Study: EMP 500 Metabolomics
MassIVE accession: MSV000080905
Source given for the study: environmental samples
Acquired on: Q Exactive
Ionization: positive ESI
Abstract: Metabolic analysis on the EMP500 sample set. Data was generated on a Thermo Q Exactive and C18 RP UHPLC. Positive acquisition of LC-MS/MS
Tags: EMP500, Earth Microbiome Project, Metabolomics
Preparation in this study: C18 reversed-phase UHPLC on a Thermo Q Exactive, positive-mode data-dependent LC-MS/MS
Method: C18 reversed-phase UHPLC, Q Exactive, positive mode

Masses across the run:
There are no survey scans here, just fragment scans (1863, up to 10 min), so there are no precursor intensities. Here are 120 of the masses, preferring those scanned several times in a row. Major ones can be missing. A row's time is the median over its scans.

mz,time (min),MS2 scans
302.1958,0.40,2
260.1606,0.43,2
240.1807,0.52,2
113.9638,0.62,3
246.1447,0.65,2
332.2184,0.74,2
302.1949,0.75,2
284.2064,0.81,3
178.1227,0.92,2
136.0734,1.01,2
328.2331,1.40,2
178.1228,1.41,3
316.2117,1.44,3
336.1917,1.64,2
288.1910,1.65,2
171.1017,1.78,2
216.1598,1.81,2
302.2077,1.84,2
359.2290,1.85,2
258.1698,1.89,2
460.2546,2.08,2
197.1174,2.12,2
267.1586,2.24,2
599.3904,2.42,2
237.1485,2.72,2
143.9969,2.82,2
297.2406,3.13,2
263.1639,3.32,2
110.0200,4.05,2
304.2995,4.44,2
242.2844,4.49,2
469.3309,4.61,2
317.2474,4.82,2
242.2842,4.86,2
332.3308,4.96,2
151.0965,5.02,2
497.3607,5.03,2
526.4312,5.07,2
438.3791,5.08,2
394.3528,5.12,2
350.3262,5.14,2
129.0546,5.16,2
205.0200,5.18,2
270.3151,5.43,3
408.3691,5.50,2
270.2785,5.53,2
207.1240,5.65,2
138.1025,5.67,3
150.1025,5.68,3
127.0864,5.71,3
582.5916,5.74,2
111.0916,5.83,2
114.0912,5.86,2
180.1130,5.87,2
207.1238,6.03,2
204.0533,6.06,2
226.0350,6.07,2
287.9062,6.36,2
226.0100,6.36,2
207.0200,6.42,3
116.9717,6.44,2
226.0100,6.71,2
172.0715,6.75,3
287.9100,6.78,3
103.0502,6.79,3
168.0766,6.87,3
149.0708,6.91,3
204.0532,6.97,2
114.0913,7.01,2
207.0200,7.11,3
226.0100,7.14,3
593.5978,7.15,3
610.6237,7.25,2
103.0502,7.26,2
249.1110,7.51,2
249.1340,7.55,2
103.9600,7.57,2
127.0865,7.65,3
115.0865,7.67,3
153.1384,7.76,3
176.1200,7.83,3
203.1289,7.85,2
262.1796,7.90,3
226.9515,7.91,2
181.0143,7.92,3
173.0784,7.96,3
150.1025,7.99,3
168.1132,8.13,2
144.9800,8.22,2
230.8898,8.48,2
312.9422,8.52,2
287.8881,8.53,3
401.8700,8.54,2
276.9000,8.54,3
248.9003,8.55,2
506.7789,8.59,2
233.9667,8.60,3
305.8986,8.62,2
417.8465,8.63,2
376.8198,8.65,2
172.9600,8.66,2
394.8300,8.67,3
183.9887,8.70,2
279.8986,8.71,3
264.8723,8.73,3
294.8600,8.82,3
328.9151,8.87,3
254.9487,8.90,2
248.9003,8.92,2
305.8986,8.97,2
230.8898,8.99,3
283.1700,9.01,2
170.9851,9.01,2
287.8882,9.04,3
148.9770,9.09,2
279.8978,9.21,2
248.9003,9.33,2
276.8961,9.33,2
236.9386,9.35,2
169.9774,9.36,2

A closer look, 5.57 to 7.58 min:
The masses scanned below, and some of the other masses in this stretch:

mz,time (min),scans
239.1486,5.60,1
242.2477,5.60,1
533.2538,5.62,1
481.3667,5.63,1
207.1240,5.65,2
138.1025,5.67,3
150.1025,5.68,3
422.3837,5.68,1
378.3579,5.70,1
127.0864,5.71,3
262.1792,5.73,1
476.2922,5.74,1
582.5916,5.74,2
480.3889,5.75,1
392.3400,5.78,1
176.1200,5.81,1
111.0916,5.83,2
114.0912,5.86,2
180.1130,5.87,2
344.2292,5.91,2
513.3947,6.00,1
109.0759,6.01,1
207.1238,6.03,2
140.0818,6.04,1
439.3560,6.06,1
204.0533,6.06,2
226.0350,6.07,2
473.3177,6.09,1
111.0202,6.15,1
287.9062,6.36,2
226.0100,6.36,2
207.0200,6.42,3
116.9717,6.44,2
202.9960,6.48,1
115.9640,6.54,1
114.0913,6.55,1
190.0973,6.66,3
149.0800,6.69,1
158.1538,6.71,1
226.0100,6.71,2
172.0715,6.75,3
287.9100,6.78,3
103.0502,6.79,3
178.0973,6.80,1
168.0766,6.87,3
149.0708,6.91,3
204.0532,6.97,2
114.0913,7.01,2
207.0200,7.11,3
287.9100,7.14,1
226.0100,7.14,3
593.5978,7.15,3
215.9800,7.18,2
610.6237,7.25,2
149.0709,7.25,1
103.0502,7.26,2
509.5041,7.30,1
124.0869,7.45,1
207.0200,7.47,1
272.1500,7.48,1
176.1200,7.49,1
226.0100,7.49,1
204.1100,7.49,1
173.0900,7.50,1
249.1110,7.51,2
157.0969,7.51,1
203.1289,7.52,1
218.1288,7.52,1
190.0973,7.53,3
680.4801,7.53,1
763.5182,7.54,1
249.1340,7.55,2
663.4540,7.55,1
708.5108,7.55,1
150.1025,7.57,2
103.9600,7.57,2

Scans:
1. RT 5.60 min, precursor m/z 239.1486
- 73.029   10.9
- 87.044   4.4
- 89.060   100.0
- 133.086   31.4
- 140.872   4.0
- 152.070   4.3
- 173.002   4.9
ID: [M+H]+ of C10H22O6, probably pentaethylene glycol, OCCOCCOCCOCCOCCO. Confidence 0.89. Likely class: Organooxygen compounds.
Possible structures for C10H22O6 [M+H]+ (probability):
pentaethylene glycol, OCCOCCOCCOCCOCCO: 0.89
something else: 0.11
Peaks:
73.029 = C3H5O2+
87.044 = C4H7O2+
89.060 = C4H9O2+ (*CCOCCO)
133.086 = C6H13O3+ (*CCOCCOCCO)

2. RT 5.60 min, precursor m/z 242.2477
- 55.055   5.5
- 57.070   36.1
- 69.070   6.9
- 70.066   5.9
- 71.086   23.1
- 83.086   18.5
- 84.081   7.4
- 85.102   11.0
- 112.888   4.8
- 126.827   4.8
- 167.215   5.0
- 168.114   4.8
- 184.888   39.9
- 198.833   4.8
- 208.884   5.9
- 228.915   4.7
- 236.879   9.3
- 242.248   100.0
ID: Ion C15H32NO+, likely [M+H]+ of C15H31NO; structure open. This scan alone may not settle the call. Confidence 0.87.
Possible structures for C15H31NO [M+H]+ (probability):
N-pentadecylidenehydroxylamine, CCCCCCCCCCCCCCC=NO: 0.07
N-tetradecylmethanimine oxide, C=[N+]([O-])CCCCCCCCCCCCCC: 0.03
something else: 0.90
Peaks:
55.055 = C4H7+ loss of C11H25NO
57.070 = C4H9+ loss of C11H23NO
69.070 = C5H9+ loss of C10H23NO
70.066 = C4H8N+ loss of C11H24O
71.086 = C5H11+ loss of C10H21NO
83.086 = C6H11+ loss of C9H21NO
84.081 = C5H10N+ loss of C10H22O
85.102 = C6H13+ loss of C9H19NO
242.248 = C15H32NO+ precursor

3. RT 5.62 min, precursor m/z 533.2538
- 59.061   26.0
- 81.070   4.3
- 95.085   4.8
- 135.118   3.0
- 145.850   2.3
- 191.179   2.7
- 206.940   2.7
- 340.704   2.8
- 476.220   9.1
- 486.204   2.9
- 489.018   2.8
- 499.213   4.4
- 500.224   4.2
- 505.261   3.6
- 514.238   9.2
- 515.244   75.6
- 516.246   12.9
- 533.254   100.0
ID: Tentative composition C33H33N4O3+. Confidence 0.57.
Peaks:
59.061 = C2H7N2+
81.070 = C6H9+
95.085 = C7H11+
476.220 = C32H30NO3+ loss of CH3N3
499.213 = C32H27N4O2+
505.261 = C32H33N4O2+ loss of CO
514.238 = C33H30N4O2+•
515.244 = C33H31N4O2+ loss of H2O
533.254 = C33H33N4O3+ precursor

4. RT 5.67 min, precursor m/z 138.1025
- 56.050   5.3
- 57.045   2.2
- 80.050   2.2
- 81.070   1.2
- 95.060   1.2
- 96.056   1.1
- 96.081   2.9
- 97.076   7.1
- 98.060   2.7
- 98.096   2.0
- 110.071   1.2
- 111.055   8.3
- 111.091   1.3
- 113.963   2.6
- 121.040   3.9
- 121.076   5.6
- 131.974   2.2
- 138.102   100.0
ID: Composition C7H12N3+; not identified further. Confidence 1.00.
Peaks:
56.050 = C3H6N+ loss of C4H6N2
57.045 = C2H5N2+ loss of C5H7N
80.050 = C5H6N+ loss of C2H6N2
81.070 = C6H9+ loss of CH3N3
95.060 = C5H7N2+ loss of C2H5N
96.056 = C4H6N3+ loss of C3H6
96.081 = C6H10N+ loss of CH2N2
97.076 = C5H9N2+ loss of C2H3N
98.096 = C6H12N+ loss of CN2
110.071 = C5H8N3+ loss of C2H4
111.091 = C6H11N2+ loss of HCN
121.076 = C7H9N2+ loss of NH3
138.102 = C7H12N3+ precursor

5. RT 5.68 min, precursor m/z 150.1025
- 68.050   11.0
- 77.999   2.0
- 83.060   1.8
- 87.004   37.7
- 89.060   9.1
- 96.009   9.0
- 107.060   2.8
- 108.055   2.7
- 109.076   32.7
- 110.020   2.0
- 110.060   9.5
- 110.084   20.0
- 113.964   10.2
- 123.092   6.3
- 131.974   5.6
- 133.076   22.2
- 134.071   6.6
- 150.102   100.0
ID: Composition C8H12N3+; not identified further. Confidence 0.98.
Peaks:
68.050 = C4H6N+ loss of C4H6N2
83.060 = C4H7N2+ loss of C4H5N
107.060 = C6H7N2+ loss of C2H5N
108.055 = C5H6N3+ loss of C3H6
109.076 = C6H9N2+ loss of C2H3N
123.092 = C7H11N2+ loss of HCN
133.076 = C8H9N2+ loss of NH3
134.071 = C7H8N3+ loss of CH4
150.102 = C8H12N3+ precursor

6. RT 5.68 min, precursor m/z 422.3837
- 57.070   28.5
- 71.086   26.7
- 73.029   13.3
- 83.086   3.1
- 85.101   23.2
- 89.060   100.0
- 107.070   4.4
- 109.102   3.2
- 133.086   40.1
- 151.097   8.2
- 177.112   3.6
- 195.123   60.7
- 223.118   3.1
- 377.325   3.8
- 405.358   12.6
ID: [M+NH4]+ of C23H48O5; probably 2-[2-[2-(2-pentadecoxyethoxy)ethoxy]ethoxy]ethanol, CCCCCCCCCCCCCCCOCCOCCOCCOCCO or a near isomer. Confidence 0.70. Likely class: Organooxygen compounds.
Peaks:
57.070 = C4H9+
71.086 = C5H11+
73.029 = C3H5O2+
85.101 = C6H13+
107.070 = C4H11O3+
151.097 = C6H15O4+
195.123 = C8H19O5+
405.358 = C23H49O5+ loss of NH3

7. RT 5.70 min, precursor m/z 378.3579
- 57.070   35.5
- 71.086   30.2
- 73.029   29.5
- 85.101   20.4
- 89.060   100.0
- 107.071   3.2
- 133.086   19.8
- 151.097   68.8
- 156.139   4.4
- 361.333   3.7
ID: [M+NH4]+ of C21H44O4; probably 2-[2-(2-pentadecoxyethoxy)ethoxy]ethanol, CCCCCCCCCCCCCCCOCCOCCOCCO or a near isomer. Confidence 0.70. Likely class: Organooxygen compounds.
Peaks:
57.070 = C4H9+
71.086 = C5H11+
73.029 = C3H5O2+
85.101 = C6H13+
151.097 = C6H15O4+
156.139 = C9H18NO+

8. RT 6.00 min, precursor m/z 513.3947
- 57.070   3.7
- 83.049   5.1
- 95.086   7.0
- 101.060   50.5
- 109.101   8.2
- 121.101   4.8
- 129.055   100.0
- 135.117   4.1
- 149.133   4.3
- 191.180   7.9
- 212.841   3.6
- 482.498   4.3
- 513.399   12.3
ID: Tentative composition C33H53O4+. Confidence 0.84.
Peaks:
83.049 = C5H7O+
95.086 = C7H11+
101.060 = C5H9O2+
109.101 = C8H13+
121.101 = C9H13+
129.055 = C6H9O3+
135.117 = C10H15+
149.133 = C11H17+
191.180 = C14H23+
513.399 = C33H53O4+ precursor

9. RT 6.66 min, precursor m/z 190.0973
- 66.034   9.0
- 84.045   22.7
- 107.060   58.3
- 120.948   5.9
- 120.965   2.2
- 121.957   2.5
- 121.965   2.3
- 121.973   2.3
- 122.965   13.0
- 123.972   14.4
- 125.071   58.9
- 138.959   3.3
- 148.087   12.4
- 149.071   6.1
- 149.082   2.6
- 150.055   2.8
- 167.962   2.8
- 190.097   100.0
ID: Ion C10H12N3O+, likely [M+H]+ of C10H11N3O; structure open. Confidence 0.92.
Possible structures for C10H11N3O [M+H]+ (probability):
Cc1cc(C)n2c(=O)cc(C)nc2n1 (in silico): 0.20
something else: 0.80
Peaks:
66.034 = C4H4N+ loss of C6H8N2O
84.045 = C4H6NO+ loss of C6H6N2
107.060 = C6H7N2+ loss of C4H5NO
125.071 = C6H9N2O+ loss of C4H3N
148.087 = C8H10N3+ loss of C2H2O
149.071 = C8H9N2O+ loss of C2H3N
190.097 = C10H12N3O+ precursor

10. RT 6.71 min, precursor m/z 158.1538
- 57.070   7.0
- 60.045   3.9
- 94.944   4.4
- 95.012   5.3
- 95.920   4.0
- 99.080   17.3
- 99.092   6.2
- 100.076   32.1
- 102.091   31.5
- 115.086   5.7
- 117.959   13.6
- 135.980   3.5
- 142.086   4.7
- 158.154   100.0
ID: Ion C9H20NO+, likely [M+H]+ of C9H19NO; structure open. Confidence 0.92.
Possible structures for C9H19NO [M+H]+ (probability):
N,N-dibutylformamide, CCCCN(C=O)CCCC: 0.08
N-heptylacetamide, CCCCCCCNC(C)=O: 0.05
3-methyl-N-propylpentanamide, CCCNC(=O)CC(C)CC: 0.05
something else: 0.82
Peaks:
57.070 = C4H9+ loss of C5H11NO
60.045 = C2H6NO+ loss of C7H14
99.080 = C6H11O+ loss of C3H9N
100.076 = C5H10NO+ loss of C4H10
102.091 = C5H12NO+ loss of C4H8
158.154 = C9H20NO+ precursor

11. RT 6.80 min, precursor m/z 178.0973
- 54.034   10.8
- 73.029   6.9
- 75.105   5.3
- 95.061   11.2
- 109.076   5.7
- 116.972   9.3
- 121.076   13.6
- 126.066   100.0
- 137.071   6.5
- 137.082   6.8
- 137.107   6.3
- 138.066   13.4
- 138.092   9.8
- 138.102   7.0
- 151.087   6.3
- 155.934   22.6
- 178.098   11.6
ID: Composition C9H12N3O+; not identified further. Confidence 0.92.
Peaks:
54.034 = C3H4N+ loss of C6H8N2O
95.061 = C5H7N2+ loss of C4H5NO
109.076 = C6H9N2+ loss of C3H3NO
121.076 = C7H9N2+ loss of C2H3NO
126.066 = C5H8N3O+ loss of C4H4
137.071 = C7H9N2O+ loss of C2H3N
138.066 = C6H8N3O+ loss of C3H4
138.092 = C8H12NO+ loss of CN2
151.087 = C8H11N2O+ loss of HCN
178.098 = C9H12N3O+ precursor

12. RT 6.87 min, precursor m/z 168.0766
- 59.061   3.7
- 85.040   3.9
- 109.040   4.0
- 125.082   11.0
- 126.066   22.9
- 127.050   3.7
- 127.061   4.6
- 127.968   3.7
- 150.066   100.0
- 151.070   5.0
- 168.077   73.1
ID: Ion C7H10N3O2+, likely [M+H]+ of C7H9N3O2; structure open. Confidence 0.97.
Possible structures for C7H9N3O2 [M+H]+ (probability):
N-(6-methoxypyrimidin-4-yl)acetamide, COc1cc(NC(C)=O)ncn1: 0.06
CC(=O)c1c(N)nc(C)[nH]c1=O (in silico): 0.04
N-(2-methyl-6-oxo-1H-pyrimidin-4-yl)acetamide, CC(=O)Nc1cc(=O)[nH]c(C)n1 (in silico): 0.03
something else: 0.87
Peaks:
126.066 = C5H8N3O+ loss of C2H2O
150.066 = C7H8N3O+ loss of H2O
168.077 = C7H10N3O2+ precursor

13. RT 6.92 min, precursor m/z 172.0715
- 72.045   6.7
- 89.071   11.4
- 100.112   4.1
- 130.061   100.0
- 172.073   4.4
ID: Ion C6H10N3O3+, likely [M+H]+ of C6H9N3O3; structure open. Confidence 0.91.
Possible structures for C6H9N3O3 [M+H]+ (probability):
1-[2-(nitromethylidene)imidazolidin-1-yl]ethanone, CC(=O)N1CCNC1=C[N+](=O)[O-]: 0.11
something else: 0.89
Peaks:
72.045 = C3H6NO+ loss of C3H4N2O2
89.071 = C3H9N2O+ loss of C3HNO2
130.061 = C4H8N3O2+ loss of C2H2O
172.073 = C6H10N3O3+ precursor

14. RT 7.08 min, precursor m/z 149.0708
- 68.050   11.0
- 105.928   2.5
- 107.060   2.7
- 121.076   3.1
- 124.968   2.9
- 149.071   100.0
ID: Composition C8H9N2O+; not identified further. Confidence 0.99.
Peaks:
68.050 = C4H6N+ loss of C4H3NO
107.060 = C6H7N2+ loss of C2H2O
121.076 = C7H9N2+ loss of CO
149.071 = C8H9N2O+ precursor

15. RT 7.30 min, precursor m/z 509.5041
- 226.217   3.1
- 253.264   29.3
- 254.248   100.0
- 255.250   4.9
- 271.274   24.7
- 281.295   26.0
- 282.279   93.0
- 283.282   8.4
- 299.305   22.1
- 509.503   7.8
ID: Ion C32H65N2O2+, likely [M+H]+ of C32H64N2O2; structure open. Confidence 0.94. Likely class: Fatty Acyls.
Possible structures for C32H64N2O2 [M+H]+ (probability):
N-[2-(tetradecanoylamino)ethyl]hexadecanamide, CCCCCCCCCCCCCCCC(=O)NCCNC(=O)CCCCCCCCCCCCC: 0.50
something else: 0.50
Peaks:
253.264 = C16H33N2+
254.248 = C16H32NO+
271.274 = C16H35N2O+
281.295 = C18H37N2+
282.279 = C18H36NO+
299.305 = C18H39N2O+
509.503 = C32H65N2O2+ precursor

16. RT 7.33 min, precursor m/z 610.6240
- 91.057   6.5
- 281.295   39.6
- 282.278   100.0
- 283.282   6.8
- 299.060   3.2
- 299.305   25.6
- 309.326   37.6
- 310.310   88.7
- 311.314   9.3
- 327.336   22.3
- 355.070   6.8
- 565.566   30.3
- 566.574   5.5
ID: Composition C38H80N3O2+; not identified further. Another ion of the same compound would help confirm this. Confidence 0.95.
Peaks:
281.295 = C18H37N2+
282.278 = C18H36NO+
299.305 = C18H39N2O+
309.326 = C20H41N2+
310.310 = C20H40NO+
327.336 = C20H43N2O+
565.566 = C36H73N2O2+ loss of C2H7N

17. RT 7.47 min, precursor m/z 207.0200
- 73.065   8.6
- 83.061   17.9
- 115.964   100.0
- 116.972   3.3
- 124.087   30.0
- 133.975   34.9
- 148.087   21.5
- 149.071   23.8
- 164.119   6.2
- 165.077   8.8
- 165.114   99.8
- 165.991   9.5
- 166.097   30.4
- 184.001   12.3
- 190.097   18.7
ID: No confident match or formula.

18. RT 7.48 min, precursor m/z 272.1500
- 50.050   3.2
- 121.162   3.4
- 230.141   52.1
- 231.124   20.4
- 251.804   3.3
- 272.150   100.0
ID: Tentative composition C14H18N5O+. Confidence 0.54.
Peaks:
230.141 = C12H16N5+ loss of C2H2O
231.124 = C12H15N4O+ loss of C2H3N
272.150 = C14H18N5O+ precursor

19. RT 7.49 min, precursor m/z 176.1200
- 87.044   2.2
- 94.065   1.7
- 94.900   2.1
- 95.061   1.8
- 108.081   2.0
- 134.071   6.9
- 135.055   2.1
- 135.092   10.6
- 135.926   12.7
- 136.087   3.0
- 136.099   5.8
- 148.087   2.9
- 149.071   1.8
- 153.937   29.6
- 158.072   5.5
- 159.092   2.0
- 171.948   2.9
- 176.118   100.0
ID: Low-mass fragments fit 159.092 C10H11N2+, 148.087 C8H10N3+, 135.092 C8H11N2+, 134.071 C7H8N3+, 108.081 C7H10N+, 95.061 C5H7N2+, 94.065 C6H8N+.

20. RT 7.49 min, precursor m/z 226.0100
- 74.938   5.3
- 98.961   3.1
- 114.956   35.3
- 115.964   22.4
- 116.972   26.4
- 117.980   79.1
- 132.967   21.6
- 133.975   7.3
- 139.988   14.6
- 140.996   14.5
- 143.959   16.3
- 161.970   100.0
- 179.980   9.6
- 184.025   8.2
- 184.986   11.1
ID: Likely inorganic or metal-containing ion. Confidence 0.80.

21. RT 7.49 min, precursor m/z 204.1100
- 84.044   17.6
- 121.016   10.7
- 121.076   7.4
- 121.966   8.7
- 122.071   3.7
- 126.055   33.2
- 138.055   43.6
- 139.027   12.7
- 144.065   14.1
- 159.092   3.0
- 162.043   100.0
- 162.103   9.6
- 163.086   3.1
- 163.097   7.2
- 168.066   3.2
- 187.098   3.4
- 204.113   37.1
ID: Low-mass fragments fit 144.065 C6H10NO3+, 121.076 C7H9N2+, 84.044 C4H6NO+. Often a marker: 84.044 (glutamate or glutamine fragment); isomers are possible.

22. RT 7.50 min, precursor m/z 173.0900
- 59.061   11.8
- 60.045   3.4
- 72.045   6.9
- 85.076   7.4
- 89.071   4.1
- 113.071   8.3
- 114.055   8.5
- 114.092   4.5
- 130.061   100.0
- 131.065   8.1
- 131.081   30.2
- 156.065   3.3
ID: Ion C7H13N2O3+, likely [M+H]+ of C7H12N2O3; structure open.

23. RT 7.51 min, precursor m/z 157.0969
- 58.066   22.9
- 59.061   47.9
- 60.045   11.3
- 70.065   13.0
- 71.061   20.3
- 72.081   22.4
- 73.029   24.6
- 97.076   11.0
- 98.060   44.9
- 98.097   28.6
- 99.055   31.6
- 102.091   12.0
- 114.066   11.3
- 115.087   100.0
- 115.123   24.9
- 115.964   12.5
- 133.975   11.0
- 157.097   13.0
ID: Composition C7H13N2O2+; not identified further. Confidence 0.99.
Peaks:
58.066 = C3H8N+ loss of C4H5NO2
59.061 = C2H7N2+ loss of C5H6O2
60.045 = C2H6NO+ loss of C5H7NO
70.065 = C4H8N+ loss of C3H5NO2
71.061 = C3H7N2+ loss of C4H6O2
72.081 = C4H10N+ loss of C3H3NO2
73.029 = C3H5O2+ loss of C4H8N2
97.076 = C5H9N2+ loss of C2H4O2
98.060 = C5H8NO+ loss of C2H5NO
98.097 = C6H12N+ loss of CHNO2
99.055 = C4H7N2O+ loss of C3H6O
102.091 = C5H12NO+ loss of C2HNO
115.087 = C5H11N2O+ loss of C2H2O
157.097 = C7H13N2O2+ precursor

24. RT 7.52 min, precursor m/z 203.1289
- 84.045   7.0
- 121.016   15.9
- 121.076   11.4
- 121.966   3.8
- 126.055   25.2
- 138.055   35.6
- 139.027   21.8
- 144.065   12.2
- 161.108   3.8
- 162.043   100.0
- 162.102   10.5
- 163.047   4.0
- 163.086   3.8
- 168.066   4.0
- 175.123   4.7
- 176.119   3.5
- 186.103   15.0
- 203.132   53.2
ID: Mass differences fit NH3 to 186.103. Low-mass fragments fit 162.102 C9H12N3+, 121.076 C7H9N2+.

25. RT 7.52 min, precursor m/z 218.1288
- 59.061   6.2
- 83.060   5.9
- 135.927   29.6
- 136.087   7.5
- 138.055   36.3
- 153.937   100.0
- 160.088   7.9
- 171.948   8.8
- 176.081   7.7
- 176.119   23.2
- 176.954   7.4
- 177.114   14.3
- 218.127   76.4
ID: Mass differences fit C2H2O to 176.119. Low-mass fragments fit 83.060 C4H7N2+, 59.061 C2H7N2+.

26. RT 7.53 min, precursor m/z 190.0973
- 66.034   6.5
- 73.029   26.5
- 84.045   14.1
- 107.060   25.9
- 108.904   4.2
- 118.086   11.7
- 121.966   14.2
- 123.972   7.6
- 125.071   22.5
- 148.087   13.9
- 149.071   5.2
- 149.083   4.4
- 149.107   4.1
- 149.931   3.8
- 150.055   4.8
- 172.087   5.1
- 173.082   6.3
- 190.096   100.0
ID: Mass differences fit H2O to 172.087, C2H2O to 148.087. Low-mass fragments fit 172.087 C10H10N3+, 148.087 C8H10N3+, 107.060 C6H7N2+, 84.045 C4H6NO+, 66.034 C4H4N+. Often a marker: 84.045 (glutamate or glutamine fragment); isomers are possible.

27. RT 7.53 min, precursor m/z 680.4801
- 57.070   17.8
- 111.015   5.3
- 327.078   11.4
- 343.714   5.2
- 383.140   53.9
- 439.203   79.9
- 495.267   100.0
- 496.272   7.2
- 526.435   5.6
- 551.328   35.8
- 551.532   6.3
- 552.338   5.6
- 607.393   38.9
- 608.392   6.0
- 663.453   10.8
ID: [M+NH4]+ of C42H63O4P, probably Tris(2,4-di-tert-butylphenyl)phosphate, CC(C)(C)c1ccc(OP(=O)(Oc2ccc(C(C)(C)C)cc2C(C)(C)C)Oc2ccc(C(C)(C)C)cc2C(C)(C)C)c(C(C)(C)C)c1. Confidence 0.85. Likely class: Organic phosphoric acids and derivatives.
Possible structures for C42H63O4P [M+NH4]+ (probability):
Tris(2,4-di-tert-butylphenyl)phosphate, CC(C)(C)c1ccc(OP(=O)(Oc2ccc(C(C)(C)C)cc2C(C)(C)C)Oc2ccc(C(C)(C)C)cc2C(C)(C)C)c(C(C)(C)C)c1: 0.85
something else: 0.15
Peaks:
57.070 = C4H9+ (*C(C)(C)C)
327.078 = C18H16O4P+
383.140 = C22H24O4P+
439.203 = C26H32O4P+
495.267 = C30H40O4P+ loss of C12H27N
551.328 = C34H48O4P+ loss of C8H19N
607.393 = C38H56O4P+ loss of C4H11N
663.453 = C42H64O4P+ loss of NH3

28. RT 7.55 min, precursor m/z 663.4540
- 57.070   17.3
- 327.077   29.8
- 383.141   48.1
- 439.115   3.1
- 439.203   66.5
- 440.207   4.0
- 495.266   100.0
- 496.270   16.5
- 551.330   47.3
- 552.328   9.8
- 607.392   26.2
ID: Comes out with scan 27, and together they fit one molecule, C42H63O4P, as [M+NH4]+ there and [M+H]+ here. Tris(2,4-di-tert-butylphenyl)phosphate, C42H63O4P, [M+H]+, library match (level 2). SMILES CC(C)(C)c1ccc(OP(=O)(Oc2ccc(C(C)(C)C)cc2C(C)(C)C)Oc2ccc(C(C)(C)C)cc2C(C)(C)C)c(C(C)(C)C)c1.
Peaks:
327.077 = C18H16O4P+
383.141 = C22H24O4P+
439.203 = C26H32O4P+
495.266 = C30H40O4P+ loss of C12H24
551.330 = C34H48O4P+ loss of C8H16
607.392 = C38H56O4P+ loss of C4H8

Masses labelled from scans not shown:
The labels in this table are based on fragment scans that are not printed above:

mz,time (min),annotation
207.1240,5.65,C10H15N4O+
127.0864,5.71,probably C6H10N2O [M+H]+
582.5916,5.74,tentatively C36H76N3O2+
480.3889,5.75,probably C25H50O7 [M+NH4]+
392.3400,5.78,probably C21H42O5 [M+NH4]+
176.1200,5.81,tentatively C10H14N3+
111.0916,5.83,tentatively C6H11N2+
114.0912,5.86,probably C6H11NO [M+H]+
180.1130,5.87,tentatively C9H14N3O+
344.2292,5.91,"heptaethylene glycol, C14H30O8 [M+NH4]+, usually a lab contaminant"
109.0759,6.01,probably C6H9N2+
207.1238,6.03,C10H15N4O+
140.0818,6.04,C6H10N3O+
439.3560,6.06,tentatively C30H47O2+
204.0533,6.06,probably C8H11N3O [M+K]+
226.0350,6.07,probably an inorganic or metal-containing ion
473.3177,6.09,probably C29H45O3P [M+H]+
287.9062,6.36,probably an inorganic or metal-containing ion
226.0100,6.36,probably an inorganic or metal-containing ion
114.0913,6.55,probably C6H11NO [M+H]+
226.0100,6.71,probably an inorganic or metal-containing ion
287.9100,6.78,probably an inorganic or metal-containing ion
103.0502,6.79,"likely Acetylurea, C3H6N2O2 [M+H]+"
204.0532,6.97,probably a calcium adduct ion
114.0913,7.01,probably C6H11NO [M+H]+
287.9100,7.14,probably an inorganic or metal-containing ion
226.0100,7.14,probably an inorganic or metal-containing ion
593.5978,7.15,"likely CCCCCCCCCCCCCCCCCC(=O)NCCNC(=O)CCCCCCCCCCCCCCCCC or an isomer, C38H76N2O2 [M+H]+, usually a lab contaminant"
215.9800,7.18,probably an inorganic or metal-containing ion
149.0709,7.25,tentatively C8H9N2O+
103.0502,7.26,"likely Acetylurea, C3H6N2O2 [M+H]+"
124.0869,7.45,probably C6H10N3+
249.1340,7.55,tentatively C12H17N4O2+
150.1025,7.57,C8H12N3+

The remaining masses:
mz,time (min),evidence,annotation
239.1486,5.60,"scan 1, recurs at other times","likely pentaethylene glycol, C10H22O6 [M+H]+, usually a lab contaminant (perhaps background, or a peak's tail)"
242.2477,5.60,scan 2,probably C15H31NO [M+H]+
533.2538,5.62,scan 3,tentatively C33H33N4O3+
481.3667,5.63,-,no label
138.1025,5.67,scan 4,C7H12N3+
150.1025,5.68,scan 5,C8H12N3+
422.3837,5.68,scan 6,"likely 2-[2-[2-(2-pentadecoxyethoxy)ethoxy]ethoxy]ethanol or an isomer, C23H48O5 [M+NH4]+, usually a lab contaminant"
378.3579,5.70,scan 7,"likely 2-[2-(2-pentadecoxyethoxy)ethoxy]ethanol or an isomer, C21H44O4 [M+NH4]+, usually a lab contaminant"
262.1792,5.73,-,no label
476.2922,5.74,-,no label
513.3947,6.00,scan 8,tentatively C33H53O4+
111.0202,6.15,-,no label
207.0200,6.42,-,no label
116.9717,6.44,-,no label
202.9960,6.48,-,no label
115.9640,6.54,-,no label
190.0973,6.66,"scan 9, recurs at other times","probably C10H11N3O [M+H]+ (perhaps background, or a peak's tail)"
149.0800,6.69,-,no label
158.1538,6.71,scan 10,probably C9H19NO [M+H]+
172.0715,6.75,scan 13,probably C6H9N3O3 [M+H]+
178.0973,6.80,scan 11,C9H12N3O+
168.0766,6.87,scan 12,probably C7H9N3O2 [M+H]+
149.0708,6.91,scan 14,C8H9N2O+
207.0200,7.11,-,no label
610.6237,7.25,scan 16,probably C38H80N3O2+
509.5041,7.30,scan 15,probably C32H64N2O2 [M+H]+
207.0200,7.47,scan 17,no label
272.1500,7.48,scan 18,tentatively C14H18N5O+
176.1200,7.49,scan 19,no label
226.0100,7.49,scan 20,probably an inorganic or metal-containing ion
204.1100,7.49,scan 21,no label
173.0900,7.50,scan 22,probably C7H12N2O3 [M+H]+
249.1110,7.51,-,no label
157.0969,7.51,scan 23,C7H13N2O2+
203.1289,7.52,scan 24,no label
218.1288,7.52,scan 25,no label
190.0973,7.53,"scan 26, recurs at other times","no label (perhaps background, or a peak's tail)"
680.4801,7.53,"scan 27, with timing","probably [M+NH4]+ of the molecule that gives 663.4540 (putatively Tris(2,4-di-tert-butylphenyl)phosphate), usually a lab contaminant"
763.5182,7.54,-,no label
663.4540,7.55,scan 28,"putatively Tris(2,4-di-tert-butylphenyl)phosphate, C42H63O4P [M+H]+, usually a lab contaminant"
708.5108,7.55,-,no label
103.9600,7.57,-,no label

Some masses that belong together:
- At 7.55 min, 2 masses probably come from one molecule, putatively Tris(2,4-di-tert-butylphenyl)phosphate (C42H63O4P), usually a lab contaminant: 663.4540 [M+H]+ and 680.4801 [M+NH4]+.